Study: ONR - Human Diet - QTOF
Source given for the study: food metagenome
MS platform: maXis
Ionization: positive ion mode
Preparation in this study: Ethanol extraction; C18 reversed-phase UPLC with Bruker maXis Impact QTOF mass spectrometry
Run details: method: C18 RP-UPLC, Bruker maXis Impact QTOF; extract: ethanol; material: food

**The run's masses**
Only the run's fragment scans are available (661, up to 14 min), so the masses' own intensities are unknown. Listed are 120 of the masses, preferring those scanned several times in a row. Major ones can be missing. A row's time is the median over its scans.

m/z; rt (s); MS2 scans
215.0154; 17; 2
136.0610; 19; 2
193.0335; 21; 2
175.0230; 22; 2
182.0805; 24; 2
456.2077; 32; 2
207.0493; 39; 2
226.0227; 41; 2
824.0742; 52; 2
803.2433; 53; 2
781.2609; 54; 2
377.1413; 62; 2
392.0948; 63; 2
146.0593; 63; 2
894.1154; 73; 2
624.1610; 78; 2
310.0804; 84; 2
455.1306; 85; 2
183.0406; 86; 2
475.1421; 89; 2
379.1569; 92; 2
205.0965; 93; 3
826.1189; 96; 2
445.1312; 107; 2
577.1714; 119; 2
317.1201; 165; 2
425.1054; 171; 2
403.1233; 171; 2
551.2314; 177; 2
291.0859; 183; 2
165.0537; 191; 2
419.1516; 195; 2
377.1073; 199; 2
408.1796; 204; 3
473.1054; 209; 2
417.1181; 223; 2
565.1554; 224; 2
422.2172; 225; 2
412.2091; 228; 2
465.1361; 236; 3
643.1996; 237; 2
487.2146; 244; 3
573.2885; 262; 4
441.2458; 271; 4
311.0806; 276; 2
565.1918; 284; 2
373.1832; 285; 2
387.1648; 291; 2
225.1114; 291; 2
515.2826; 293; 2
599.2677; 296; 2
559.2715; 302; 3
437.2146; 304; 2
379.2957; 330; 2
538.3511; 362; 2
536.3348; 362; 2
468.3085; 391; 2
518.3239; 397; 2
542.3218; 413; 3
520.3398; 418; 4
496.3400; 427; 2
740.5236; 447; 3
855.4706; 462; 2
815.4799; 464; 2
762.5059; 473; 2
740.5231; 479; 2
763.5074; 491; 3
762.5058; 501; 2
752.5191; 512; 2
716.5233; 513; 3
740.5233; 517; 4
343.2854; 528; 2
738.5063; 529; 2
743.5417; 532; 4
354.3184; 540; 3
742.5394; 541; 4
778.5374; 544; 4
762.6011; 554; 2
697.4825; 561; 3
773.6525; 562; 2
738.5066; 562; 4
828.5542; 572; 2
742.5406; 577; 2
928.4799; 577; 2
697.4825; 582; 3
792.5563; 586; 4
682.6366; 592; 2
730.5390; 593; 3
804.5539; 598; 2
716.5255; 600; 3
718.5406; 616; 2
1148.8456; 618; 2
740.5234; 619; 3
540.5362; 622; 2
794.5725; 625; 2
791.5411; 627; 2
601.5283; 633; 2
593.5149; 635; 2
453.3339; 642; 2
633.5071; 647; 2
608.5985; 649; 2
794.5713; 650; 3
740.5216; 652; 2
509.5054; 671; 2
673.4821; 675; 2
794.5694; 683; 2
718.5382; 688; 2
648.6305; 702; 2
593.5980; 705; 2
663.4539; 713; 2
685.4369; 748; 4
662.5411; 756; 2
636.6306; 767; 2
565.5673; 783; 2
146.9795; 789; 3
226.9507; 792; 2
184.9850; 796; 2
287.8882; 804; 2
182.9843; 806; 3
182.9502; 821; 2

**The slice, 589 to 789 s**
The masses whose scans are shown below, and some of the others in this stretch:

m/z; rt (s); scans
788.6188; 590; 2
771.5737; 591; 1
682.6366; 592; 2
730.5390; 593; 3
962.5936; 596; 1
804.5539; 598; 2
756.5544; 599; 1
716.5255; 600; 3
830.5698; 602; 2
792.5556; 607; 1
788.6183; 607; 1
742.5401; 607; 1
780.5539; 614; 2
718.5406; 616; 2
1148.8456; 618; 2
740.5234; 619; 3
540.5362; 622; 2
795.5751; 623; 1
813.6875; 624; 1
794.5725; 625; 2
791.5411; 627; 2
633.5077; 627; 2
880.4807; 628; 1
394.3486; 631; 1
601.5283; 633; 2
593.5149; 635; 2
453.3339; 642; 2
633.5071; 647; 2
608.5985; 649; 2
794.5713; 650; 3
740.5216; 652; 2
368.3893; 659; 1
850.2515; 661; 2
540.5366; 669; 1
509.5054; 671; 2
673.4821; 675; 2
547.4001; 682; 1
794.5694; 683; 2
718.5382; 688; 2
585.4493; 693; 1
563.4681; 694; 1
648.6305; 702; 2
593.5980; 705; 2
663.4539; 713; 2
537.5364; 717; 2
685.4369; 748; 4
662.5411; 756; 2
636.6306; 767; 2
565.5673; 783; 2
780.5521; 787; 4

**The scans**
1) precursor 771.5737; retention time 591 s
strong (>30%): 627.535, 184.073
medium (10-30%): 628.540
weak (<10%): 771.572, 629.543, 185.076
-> Tentative composition C43H81NO8P+. The selected precursor is its M+1 isotope peak. Confidence 0.71.

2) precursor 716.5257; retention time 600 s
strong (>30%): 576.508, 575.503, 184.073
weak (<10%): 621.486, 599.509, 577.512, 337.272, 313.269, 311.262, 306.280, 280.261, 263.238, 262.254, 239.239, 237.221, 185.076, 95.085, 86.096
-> Composition C39H75NO8P+; not identified further. Confidence 1.00. Likely class: Glycerophospholipids.

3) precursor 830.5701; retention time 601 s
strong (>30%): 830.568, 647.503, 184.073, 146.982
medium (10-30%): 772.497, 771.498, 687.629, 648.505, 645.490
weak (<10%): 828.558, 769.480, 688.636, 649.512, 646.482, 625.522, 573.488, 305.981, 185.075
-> Composition C46H82NNaO8P+; not identified further. Confidence 0.94. Likely class: Glycerophospholipids.

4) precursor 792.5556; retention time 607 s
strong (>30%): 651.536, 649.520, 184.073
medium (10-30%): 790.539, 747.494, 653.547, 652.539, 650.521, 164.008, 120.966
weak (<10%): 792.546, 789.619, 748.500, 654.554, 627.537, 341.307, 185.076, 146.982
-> Neutral losses: C2H7N to 747.494, C2H8NO4P to 651.536. Tentative composition C45H79NO8P+. Confidence 0.73. Likely class: Glycerophospholipids.

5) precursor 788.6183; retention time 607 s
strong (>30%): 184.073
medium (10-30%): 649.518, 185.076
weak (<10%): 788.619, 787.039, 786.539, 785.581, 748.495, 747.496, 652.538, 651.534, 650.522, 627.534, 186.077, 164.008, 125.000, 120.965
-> Fragments are those of a phosphatidylcholine. Mass fits PC 36:1, C44H86NO8P, as [M+H]+.

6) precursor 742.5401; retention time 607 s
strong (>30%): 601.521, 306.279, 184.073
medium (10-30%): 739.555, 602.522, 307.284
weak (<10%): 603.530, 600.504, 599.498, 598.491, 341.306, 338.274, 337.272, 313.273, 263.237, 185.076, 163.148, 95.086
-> Fragments: 603.530 C39H71O4+, 601.521 C39H69O4+, 337.272 C21H37O3+, 313.273 C19H37O3+, 306.279 C20H36NO+. Composition C41H77NO8P+; not identified further. Confidence 0.99. Likely class: Glycerophospholipids.

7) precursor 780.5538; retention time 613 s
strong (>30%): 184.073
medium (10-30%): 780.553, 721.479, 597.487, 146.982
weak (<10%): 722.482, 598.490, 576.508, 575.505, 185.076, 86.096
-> Neutral losses: C3H9N to 721.479. Tentative composition C42H80NNaO8P+. Confidence 0.62. Likely class: Glycerophospholipids.

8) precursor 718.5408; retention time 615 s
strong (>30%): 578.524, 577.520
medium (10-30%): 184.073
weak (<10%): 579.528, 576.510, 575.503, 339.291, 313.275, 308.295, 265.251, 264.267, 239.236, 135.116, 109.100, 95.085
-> Composition C39H77NO8P+; not identified further. Confidence 1.00. Likely class: Glycerophospholipids.

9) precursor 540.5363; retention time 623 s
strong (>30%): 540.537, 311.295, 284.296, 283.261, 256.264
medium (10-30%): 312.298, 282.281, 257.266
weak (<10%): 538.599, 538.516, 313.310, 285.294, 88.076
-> Fragments: 311.295 C20H39O2+, 256.264 C16H34NO+. Composition C34H70NO3+; not identified further. Confidence 0.99.

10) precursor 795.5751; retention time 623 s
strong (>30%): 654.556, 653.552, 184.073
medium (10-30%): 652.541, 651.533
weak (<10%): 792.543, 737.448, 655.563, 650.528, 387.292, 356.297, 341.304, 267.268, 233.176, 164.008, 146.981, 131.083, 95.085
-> Tentative composition C45H81NO8P+. The selected precursor is its M+1 isotope peak. Confidence 0.87.

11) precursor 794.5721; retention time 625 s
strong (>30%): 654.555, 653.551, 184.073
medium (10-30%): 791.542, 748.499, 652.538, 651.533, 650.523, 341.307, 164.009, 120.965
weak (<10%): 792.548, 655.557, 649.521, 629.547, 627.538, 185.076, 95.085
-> Neutral losses: C2H8NO4P to 653.551. Tentative composition C45H81NO8P+. A better scan would help confirm this. Confidence 0.90.

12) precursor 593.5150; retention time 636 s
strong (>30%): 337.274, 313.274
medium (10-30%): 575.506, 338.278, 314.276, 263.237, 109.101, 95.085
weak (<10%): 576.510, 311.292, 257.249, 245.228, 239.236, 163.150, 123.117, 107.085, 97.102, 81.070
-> Ion C37H69O5+, likely [M+H]+ of C37H68O5; structure open. Confidence 0.99. Likely class: Glycerolipids.

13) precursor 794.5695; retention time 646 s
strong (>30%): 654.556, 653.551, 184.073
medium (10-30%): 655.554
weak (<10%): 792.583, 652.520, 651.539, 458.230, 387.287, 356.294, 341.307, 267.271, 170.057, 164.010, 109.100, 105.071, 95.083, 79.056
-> Composition C45H81NO8P+; not identified further. Confidence 1.00. Likely class: Glycerophospholipids.

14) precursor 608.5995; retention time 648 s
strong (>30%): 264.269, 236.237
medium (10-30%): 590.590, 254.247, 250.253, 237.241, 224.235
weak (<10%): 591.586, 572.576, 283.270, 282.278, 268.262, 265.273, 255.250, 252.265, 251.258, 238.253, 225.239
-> Cer 39:1;O2, C39H77NO3, [M+H]+; ceramide by its class-specific fragments. Only the total of carbons and double bonds is known.

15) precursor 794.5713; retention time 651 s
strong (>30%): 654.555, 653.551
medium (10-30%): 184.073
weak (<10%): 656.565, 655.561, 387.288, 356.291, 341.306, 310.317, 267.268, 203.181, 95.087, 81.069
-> Composition C45H81NO8P+; not identified further. Confidence 1.00. Likely class: Glycerophospholipids.

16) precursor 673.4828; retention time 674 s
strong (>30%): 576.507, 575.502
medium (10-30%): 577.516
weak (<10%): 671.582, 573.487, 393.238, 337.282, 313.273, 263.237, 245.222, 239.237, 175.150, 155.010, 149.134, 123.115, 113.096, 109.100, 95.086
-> Ion C37H70O8P+, likely [M+H]+ of C37H69O8P; structure open. Confidence 0.99.

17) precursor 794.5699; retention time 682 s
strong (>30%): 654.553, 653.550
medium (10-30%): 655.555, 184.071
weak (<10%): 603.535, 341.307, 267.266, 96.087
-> Composition C45H81NO8P+; not identified further. Confidence 1.00. Likely class: Glycerophospholipids.

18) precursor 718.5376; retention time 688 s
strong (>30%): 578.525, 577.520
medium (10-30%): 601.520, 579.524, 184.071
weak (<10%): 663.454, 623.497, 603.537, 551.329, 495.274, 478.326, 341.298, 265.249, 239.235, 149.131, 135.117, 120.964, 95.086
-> Composition C39H77NO8P+; not identified further. Confidence 1.00.

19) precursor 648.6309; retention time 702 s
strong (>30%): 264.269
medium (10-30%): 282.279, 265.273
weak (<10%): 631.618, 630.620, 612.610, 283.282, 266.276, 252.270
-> The fragments point to ceramide: Cer 18:1;O2/24:1, C42H81NO3, [M+H]+. Double-bond positions are not determined.

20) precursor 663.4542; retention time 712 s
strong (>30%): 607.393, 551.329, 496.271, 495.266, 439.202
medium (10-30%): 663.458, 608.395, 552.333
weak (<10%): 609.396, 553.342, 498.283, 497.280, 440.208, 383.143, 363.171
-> Peaks explained: 607.393 C38H56O4P+, 551.329 C34H48O4P+, 495.266 C30H40O4P+, 439.202 C26H32O4P+. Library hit: Tris(2,4-di-tert-butylphenyl)phosphate; C42H63O4P; [M+H]+; CC(C)(C)c1ccc(OP(=O)(Oc2ccc(C(C)(C)C)cc2C(C)(C)C)Oc2ccc(C(C)(C)C)cc2C(C)(C)C)c(C(C)(C)C)c1.

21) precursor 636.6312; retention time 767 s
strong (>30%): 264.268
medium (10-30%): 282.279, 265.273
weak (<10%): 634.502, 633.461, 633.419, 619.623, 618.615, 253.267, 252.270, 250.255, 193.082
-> Lipid: Cer 18:1;O2/23:0 (C41H81NO3, [M+H]+). Double-bond positions are not determined.

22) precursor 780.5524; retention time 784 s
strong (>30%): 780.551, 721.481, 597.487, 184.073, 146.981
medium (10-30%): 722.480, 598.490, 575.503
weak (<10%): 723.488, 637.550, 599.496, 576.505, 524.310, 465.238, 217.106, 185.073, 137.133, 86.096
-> Composition C42H80NNaO8P+; not identified further. Confidence 0.99. Likely class: Glycerophospholipids.

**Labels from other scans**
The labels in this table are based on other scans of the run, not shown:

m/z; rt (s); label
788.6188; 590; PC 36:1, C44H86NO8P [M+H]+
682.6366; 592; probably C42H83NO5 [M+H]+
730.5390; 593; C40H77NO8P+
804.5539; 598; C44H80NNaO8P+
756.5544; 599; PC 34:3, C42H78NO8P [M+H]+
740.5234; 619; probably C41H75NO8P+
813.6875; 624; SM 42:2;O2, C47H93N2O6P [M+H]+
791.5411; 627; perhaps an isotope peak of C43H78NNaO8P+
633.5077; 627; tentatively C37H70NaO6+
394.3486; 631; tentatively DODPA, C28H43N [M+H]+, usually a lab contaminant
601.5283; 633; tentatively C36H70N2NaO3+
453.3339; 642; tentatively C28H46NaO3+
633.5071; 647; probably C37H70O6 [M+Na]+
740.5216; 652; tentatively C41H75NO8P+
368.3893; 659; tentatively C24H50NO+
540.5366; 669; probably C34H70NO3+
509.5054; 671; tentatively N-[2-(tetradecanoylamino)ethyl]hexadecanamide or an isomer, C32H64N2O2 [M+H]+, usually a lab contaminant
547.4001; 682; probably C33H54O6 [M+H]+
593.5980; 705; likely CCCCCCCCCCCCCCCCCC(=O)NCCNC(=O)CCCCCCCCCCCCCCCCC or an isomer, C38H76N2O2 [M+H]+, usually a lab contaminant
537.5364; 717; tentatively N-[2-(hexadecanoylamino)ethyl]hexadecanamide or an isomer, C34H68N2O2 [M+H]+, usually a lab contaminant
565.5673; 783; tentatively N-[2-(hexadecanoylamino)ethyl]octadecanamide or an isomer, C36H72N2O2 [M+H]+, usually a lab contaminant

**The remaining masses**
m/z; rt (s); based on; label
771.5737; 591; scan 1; perhaps an isotope peak of C43H81NO8P+
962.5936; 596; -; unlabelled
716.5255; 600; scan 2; C39H75NO8P+
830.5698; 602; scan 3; C46H82NNaO8P+
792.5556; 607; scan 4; tentatively C45H79NO8P+
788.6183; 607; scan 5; PC 36:1, C44H86NO8P [M+H]+
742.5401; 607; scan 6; C41H77NO8P+
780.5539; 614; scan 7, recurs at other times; tentatively C42H80NNaO8P+ (perhaps background, or a peak's tail)
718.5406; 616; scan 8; C39H77NO8P+
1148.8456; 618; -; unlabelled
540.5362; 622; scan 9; C34H70NO3+
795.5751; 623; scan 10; perhaps an isotope peak of C45H81NO8P+
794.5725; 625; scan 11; tentatively C45H81NO8P+
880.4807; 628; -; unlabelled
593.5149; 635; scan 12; probably C37H68O5 [M+H]+
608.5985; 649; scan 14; Cer 39:1;O2, C39H77NO3 [M+H]+
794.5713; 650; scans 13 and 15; C45H81NO8P+
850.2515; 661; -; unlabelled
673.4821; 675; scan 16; probably C37H69O8P [M+H]+
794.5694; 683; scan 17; C45H81NO8P+
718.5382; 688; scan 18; C39H77NO8P+
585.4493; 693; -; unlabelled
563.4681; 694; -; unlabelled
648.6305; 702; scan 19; Cer 18:1;O2/24:1, C42H81NO3 [M+H]+
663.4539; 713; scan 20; putatively Tris(2,4-di-tert-butylphenyl)phosphate, C42H63O4P [M+H]+, usually a lab contaminant
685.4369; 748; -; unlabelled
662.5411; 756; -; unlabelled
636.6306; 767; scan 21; Cer 18:1;O2/23:0, C41H81NO3 [M+H]+
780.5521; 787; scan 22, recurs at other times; C42H80NNaO8P+ (perhaps background, or a peak's tail)